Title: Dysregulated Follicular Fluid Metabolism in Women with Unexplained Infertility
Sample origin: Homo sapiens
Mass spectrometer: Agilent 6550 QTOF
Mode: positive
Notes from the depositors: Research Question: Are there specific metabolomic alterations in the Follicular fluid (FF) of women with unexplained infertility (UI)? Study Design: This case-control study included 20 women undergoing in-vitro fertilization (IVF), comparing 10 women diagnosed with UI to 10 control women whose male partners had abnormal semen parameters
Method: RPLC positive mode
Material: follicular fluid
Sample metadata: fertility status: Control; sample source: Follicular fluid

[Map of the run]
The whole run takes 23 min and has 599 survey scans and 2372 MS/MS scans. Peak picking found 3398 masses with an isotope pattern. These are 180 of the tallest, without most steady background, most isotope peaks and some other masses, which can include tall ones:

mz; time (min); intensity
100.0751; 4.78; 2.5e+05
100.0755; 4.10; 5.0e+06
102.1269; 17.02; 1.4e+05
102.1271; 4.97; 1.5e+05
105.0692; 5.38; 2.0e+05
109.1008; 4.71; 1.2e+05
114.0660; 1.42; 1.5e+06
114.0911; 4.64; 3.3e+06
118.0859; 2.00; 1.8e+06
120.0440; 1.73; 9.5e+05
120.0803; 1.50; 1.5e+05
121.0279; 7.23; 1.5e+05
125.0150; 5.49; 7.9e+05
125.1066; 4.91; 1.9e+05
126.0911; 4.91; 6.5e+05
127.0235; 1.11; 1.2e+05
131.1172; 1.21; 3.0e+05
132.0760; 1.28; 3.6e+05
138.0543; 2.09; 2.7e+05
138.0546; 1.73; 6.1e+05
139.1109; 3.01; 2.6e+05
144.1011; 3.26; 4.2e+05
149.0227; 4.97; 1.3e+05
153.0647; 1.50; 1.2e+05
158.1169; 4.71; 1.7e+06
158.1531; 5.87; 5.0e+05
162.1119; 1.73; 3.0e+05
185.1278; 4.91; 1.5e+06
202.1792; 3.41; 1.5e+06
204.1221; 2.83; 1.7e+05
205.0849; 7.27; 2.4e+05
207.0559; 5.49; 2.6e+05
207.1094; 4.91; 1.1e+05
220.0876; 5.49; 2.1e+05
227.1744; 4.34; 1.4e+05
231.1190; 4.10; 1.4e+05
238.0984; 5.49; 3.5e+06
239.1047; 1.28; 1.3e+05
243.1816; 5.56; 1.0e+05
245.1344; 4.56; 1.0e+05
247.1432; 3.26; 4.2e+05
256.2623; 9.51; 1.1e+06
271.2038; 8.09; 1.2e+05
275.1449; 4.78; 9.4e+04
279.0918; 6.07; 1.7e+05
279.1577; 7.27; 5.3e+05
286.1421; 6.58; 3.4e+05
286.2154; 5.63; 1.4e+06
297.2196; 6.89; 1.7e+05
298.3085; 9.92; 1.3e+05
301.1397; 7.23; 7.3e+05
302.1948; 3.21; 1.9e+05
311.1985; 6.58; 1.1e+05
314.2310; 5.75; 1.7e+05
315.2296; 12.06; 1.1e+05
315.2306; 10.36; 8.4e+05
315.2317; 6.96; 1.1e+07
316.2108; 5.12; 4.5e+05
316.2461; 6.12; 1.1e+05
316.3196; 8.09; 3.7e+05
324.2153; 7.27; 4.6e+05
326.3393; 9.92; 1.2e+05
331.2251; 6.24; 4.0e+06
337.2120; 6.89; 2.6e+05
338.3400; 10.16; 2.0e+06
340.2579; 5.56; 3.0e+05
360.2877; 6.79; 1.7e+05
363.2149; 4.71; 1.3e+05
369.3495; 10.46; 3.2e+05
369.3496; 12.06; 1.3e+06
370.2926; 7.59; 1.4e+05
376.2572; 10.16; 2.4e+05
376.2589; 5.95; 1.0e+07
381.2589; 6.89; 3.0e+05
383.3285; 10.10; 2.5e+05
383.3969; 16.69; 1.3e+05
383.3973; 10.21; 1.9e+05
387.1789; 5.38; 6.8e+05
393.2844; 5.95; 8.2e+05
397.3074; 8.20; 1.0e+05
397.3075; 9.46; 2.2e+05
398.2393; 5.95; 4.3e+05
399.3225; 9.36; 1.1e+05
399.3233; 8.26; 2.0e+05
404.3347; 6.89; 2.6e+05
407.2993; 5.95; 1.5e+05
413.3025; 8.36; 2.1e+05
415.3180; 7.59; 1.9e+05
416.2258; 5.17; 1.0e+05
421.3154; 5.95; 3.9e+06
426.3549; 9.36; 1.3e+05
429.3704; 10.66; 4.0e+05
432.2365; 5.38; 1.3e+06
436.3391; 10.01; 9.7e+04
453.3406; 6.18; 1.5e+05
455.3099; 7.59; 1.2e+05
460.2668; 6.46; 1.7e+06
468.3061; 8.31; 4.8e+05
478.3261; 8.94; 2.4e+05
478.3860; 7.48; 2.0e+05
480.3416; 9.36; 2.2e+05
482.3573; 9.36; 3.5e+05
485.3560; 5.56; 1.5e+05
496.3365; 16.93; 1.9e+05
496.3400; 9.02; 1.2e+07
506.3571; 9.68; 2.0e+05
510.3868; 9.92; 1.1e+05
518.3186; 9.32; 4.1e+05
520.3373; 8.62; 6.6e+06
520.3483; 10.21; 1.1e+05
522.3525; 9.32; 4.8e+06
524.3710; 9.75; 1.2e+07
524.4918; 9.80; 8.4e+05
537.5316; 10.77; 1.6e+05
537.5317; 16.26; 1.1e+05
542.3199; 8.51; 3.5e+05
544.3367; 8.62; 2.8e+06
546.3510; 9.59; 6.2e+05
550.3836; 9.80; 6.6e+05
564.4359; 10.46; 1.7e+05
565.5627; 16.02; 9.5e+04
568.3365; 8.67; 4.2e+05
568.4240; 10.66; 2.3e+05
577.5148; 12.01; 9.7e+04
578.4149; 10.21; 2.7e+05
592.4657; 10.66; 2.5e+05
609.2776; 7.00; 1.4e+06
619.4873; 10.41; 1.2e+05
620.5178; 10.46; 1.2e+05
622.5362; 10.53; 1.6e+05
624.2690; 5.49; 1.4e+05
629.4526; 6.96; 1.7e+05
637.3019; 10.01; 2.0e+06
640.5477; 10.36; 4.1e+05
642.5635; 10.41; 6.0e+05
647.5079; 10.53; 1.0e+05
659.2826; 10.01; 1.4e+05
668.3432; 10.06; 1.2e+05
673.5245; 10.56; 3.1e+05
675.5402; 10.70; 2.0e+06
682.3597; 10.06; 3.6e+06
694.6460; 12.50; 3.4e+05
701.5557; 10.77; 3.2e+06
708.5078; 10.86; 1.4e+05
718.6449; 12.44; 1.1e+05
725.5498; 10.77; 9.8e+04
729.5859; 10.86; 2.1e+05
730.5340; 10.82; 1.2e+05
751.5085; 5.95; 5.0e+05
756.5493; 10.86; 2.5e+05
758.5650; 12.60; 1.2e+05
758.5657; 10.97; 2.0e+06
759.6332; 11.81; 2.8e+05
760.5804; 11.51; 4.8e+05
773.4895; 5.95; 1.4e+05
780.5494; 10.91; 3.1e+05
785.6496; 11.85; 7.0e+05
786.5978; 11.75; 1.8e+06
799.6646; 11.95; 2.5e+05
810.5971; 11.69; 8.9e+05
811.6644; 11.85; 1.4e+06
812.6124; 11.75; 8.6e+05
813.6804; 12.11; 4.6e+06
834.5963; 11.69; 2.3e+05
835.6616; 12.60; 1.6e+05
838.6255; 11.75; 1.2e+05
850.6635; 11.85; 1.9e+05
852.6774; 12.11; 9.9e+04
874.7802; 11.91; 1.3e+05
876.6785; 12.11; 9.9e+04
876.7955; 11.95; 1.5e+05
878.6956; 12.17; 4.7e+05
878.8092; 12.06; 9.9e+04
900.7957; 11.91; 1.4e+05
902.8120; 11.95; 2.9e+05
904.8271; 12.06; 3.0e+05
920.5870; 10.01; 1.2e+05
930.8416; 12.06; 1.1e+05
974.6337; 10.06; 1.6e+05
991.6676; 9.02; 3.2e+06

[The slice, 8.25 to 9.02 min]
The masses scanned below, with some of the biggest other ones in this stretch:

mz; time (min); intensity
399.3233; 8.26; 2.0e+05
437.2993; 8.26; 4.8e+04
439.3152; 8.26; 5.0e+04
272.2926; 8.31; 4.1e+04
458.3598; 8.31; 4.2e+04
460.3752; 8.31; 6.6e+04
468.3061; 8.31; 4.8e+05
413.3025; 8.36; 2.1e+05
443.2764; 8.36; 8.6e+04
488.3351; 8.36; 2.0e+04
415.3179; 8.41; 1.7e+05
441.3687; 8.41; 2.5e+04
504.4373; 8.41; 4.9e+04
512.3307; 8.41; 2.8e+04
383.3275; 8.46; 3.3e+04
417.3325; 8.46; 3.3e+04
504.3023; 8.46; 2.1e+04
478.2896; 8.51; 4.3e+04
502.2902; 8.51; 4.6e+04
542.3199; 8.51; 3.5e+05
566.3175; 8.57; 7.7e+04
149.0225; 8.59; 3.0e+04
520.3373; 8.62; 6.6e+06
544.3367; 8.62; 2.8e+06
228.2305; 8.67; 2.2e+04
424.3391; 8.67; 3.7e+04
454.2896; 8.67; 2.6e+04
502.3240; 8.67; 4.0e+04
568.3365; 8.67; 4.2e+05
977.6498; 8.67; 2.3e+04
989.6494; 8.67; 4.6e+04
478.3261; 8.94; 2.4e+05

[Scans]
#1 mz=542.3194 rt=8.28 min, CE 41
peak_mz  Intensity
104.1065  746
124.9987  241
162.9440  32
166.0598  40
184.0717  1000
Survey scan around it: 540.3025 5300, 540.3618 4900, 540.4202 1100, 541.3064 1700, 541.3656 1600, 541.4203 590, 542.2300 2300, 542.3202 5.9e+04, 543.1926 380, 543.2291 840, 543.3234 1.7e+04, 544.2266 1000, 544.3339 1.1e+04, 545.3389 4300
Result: Fragments are those of a lysophosphatidylcholine. Mass fits LPC 20:5, C28H48NO7P, as [M+H]+.
Assigned peaks:
104.1065: C5H14NO+
124.9987: C2H6O4P+
184.0717: C5H15NO4P+

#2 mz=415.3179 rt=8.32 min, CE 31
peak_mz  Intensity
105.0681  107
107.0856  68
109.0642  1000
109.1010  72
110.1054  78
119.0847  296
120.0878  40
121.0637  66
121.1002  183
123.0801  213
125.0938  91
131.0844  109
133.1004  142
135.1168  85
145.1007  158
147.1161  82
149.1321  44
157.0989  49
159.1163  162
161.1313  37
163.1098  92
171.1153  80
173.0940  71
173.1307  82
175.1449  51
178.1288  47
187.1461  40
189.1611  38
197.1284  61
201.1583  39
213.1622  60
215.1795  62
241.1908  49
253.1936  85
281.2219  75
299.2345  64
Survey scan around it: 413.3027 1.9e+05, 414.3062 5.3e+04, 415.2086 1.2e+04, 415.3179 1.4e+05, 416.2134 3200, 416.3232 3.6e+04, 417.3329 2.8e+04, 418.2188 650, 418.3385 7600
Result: Ion C27H43O3+, likely [M+H]+ of C27H42O3; structure open. Confidence 0.92. Class: Steroids and steroid derivatives.
Assigned peaks:
107.0856: C8H11+
109.0642: C7H9O+
109.1010: C8H13+
119.0847: C9H11+
121.0637: C8H9O+
121.1002: C9H13+
123.0801: C8H11O+
131.0844: C10H11+
133.1004: C10H13+
135.1168: C10H15+
145.1007: C11H13+
147.1161: C11H15+
149.1321: C11H17+
159.1163: C12H15+
163.1098: C11H15O+
171.1153: C13H15+
173.0940: C12H13O+
173.1307: C13H17+
187.1461: C14H19+
213.1622: C16H21+
253.1936: C19H25+ (loss of C8H18O3)
299.2345: C21H31O+ (loss of C6H12O2)

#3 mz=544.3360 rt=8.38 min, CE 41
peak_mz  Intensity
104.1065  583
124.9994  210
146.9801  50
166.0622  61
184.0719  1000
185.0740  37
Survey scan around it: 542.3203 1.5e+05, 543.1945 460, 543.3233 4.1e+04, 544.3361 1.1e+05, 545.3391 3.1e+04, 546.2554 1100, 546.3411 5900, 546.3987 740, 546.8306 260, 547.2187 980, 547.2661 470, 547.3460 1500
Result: Probably LPC 20:4, C28H50NO7P, as [M+H]+. Confidence 0.89.
Assigned peaks:
104.1065: C5H14NO+
124.9994: C2H6O4P+
166.0622: C5H13NO3P+
184.0719: C5H15NO4P+

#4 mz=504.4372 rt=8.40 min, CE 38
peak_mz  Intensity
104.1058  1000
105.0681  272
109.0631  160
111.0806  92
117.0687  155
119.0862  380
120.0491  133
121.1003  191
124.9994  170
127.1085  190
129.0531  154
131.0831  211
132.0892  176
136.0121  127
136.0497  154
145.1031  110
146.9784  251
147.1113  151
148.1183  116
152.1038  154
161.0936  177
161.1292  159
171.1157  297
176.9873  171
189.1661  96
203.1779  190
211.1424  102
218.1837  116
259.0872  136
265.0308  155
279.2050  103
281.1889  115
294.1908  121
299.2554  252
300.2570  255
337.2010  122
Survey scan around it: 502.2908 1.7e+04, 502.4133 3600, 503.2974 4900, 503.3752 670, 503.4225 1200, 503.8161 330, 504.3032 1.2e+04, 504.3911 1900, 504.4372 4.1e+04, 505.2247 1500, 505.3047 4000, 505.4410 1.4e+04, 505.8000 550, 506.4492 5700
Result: By mass alone: 171.1157 C13H15+, 147.1113 C6H15N2O2+, 121.1003 C9H13+, 117.0687 C9H9+, 111.0806 C7H11O+, 104.1058 C5H14NO+. Commonly read as 104.1058 (choline), though other structures fit. No confident formula. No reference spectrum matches.

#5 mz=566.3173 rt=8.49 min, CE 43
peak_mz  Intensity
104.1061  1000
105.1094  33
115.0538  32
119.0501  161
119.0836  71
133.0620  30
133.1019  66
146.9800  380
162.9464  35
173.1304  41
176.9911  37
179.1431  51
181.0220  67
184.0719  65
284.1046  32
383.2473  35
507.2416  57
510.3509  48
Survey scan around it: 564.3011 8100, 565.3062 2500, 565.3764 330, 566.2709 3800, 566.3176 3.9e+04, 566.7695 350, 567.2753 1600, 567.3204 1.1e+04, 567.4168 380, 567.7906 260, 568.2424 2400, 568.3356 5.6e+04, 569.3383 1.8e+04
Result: Elutes with scan 3, and together they fit one molecule, C28H50NO7P, as [M+H]+ there and [M+Na]+ here. A weak lead: LPC 20:4, C28H50NO7P, [M+Na]+. Confidence 0.60.
Assigned peaks:
104.1061: C5H14NO+
146.9800: C2H5NaO4P+
173.1304: C13H17+
181.0220: C3H11NaO5P+

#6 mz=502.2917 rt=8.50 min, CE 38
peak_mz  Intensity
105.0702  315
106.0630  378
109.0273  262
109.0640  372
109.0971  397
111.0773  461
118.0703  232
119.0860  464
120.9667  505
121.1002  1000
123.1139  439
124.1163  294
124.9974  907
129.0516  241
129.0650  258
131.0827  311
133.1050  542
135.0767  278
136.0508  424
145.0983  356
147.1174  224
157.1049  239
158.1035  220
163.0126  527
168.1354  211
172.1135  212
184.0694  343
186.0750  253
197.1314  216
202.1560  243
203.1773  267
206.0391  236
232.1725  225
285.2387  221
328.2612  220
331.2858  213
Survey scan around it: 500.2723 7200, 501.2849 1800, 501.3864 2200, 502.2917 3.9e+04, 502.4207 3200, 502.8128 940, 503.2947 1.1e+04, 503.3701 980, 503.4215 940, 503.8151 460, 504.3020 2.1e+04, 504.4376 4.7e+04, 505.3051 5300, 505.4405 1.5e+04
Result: By mass alone: 129.0650 C5H9N2O2+, 121.1002 C9H13+. No confident formula. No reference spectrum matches.

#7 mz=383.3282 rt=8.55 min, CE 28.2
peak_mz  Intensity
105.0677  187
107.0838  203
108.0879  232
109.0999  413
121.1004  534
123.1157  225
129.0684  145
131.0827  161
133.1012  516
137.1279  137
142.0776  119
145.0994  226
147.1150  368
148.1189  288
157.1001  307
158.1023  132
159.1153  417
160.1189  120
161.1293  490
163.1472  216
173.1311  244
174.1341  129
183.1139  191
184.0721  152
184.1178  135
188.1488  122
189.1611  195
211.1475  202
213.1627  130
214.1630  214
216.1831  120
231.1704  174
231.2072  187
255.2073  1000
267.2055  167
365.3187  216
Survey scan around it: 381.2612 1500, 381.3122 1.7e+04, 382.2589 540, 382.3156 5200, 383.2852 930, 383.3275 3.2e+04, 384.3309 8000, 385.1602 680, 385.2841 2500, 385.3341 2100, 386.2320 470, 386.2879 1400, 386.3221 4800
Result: The ion is C27H43O+.

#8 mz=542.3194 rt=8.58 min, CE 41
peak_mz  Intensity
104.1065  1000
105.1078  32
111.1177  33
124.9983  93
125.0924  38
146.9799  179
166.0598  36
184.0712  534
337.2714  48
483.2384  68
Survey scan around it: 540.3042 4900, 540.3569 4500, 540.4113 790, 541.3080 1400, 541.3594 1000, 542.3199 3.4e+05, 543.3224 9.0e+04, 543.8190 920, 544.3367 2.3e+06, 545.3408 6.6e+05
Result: Probably LPC 18:2, C26H50NO7P, as [M+Na]+. This scan alone may not settle the call. Confidence 0.75.
Assigned peaks:
104.1065: C5H14NO+
146.9799: C2H5NaO4P+
337.2714: C21H37O3+

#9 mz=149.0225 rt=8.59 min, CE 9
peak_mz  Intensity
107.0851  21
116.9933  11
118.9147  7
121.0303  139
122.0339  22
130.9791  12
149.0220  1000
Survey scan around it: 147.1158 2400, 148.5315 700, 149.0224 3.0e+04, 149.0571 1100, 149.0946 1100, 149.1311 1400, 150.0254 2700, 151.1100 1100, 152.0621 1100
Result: Tentative composition C8H5O3+.

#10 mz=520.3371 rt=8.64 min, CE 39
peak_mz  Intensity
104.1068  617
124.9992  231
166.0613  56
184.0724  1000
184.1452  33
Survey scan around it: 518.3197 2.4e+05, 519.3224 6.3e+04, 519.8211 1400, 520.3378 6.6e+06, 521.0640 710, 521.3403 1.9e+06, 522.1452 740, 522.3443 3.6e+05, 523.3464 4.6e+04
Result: Level 3: LPC 18:2 | C26H50NO7P | [M+H]+. Double-bond position and branching are not determined.
Assigned peaks:
104.1068: C5H14NO+
124.9992: C2H6O4P+
166.0613: C5H13NO3P+
184.0724: C5H15NO4P+

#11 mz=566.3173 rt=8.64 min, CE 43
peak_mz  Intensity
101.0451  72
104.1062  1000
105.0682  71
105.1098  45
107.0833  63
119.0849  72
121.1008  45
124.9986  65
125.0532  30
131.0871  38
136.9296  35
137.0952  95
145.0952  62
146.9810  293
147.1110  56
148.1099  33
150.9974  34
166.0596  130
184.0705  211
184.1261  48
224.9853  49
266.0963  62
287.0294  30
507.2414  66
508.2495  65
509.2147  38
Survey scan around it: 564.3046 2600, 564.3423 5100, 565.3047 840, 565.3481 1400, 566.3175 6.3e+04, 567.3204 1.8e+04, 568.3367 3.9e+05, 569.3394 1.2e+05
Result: This mass peaks at the same time as that of scan 3, and the two masses fit one molecule, C28H50NO7P, as [M+H]+ there and [M+Na]+ here. A weak lead: LPC 20:4, C28H50NO7P, [M+Na]+. This scan alone may not settle the call. Confidence 0.54.
Assigned peaks:
104.1062: C5H14NO+
105.0682: C8H9+
119.0849: C9H11+
121.1008: C9H13+
137.0952: C9H13O+
146.9810: C2H5NaO4P+

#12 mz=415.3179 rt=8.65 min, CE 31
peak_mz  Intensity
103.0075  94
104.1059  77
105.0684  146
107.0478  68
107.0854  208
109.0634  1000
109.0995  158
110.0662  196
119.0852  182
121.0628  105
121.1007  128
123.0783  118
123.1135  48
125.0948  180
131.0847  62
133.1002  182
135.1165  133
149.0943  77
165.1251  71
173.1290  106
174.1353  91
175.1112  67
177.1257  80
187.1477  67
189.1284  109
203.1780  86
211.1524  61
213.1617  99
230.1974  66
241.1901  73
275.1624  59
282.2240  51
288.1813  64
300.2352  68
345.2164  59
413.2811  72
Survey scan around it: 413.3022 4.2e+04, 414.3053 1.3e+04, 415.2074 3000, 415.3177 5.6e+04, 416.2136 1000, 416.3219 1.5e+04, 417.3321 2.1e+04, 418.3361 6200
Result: Ion C27H43O3+, likely [M+H]+ of C27H42O3; structure open. Confidence 0.86. Class: Steroids and steroid derivatives.
Assigned peaks:
105.0684: C8H9+
107.0478: C7H7O+
107.0854: C8H11+
109.0634: C7H9O+
109.0995: C8H13+
119.0852: C9H11+
121.1007: C9H13+
125.0948: C8H13O+
131.0847: C10H11+
133.1002: C10H13+
135.1165: C10H15+
149.0943: C10H13O+
175.1112: C12H15O+
177.1257: C12H17O+
187.1477: C14H19+
203.1780: C15H23+
213.1617: C16H21+
275.1624: C17H23O3+ (loss of C10H20)

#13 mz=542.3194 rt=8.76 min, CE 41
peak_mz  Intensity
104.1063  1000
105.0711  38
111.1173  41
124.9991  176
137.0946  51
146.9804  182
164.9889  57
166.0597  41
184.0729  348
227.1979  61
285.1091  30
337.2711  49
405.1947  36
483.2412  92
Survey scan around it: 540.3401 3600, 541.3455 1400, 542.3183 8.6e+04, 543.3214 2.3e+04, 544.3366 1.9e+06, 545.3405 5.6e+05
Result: Probably LPC 18:2, C26H50NO7P, as [M+Na]+. Confidence 0.79.
Assigned peaks:
104.1063: C5H14NO+
137.0946: C9H13O+
146.9804: C2H5NaO4P+
227.1979: C14H27O2+
337.2711: C21H37O3+

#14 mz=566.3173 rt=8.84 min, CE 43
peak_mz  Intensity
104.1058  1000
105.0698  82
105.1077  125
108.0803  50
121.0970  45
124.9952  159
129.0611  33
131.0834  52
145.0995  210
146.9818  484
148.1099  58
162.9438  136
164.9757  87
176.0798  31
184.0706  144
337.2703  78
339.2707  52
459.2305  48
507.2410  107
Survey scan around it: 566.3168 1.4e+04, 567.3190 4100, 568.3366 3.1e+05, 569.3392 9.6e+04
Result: This mass peaks at the same time as that of scan 3, and together they fit one molecule, C28H50NO7P, as [M+H]+ there and [M+Na]+ here. A weak lead: LPC 20:4, C28H50NO7P, [M+Na]+. Confidence 0.60.
Assigned peaks:
104.1058: C5H14NO+
105.0698: C8H9+
108.0803: C7H10N+
145.0995: C11H13+

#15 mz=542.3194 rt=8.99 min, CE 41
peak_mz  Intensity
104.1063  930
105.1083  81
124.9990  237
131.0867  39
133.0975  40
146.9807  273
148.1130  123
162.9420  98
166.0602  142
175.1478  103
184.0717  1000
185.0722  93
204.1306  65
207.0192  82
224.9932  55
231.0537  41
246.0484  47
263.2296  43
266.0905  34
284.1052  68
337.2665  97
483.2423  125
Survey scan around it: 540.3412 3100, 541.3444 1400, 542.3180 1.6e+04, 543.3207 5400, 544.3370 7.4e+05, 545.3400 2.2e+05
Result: The ion is C26H50NNaO7P+. Confidence 0.91. Class: Glycerophospholipids.
Assigned peaks:
104.1063: C5H14NO+
146.9807: C2H5NaO4P+
162.9420: C3O6P+
175.1478: C13H19+
246.0484: C7H14NNaO5P+
483.2423: C23H41NaO7P+ (loss of C3H9N)

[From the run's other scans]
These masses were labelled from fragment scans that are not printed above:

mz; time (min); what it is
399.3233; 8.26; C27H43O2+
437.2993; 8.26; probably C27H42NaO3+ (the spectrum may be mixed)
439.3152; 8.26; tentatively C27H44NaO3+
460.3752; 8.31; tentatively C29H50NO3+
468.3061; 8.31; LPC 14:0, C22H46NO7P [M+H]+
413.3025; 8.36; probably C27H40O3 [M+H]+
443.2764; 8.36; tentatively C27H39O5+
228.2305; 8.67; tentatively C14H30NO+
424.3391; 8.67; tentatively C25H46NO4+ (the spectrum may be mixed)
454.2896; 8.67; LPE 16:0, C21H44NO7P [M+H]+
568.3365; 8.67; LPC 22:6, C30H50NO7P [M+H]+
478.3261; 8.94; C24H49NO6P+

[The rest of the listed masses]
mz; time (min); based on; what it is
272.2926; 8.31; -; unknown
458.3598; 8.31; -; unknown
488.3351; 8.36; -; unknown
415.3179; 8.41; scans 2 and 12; probably C27H42O3 [M+H]+
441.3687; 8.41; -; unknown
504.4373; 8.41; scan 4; unknown
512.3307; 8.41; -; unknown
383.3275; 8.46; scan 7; probably C27H43O+
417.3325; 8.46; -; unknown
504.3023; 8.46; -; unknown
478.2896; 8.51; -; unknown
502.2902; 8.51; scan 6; unknown
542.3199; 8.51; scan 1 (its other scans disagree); LPC 20:5, C28H48NO7P [M+H]+
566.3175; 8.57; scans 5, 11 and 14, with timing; probably [M+Na]+ of the molecule that gives 544.3367 (likely LPC 20:4)
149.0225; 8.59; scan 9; tentatively C8H5O3+
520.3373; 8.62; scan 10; LPC 18:2, C26H50NO7P [M+H]+
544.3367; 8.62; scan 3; likely LPC 20:4, C28H50NO7P [M+H]+
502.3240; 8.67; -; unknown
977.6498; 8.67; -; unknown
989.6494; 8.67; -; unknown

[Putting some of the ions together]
- At 8.62 min, 2 masses probably come from one molecule, likely LPC 20:4 (C28H50NO7P): 544.3367 [M+H]+ and 566.3175 [M+Na]+.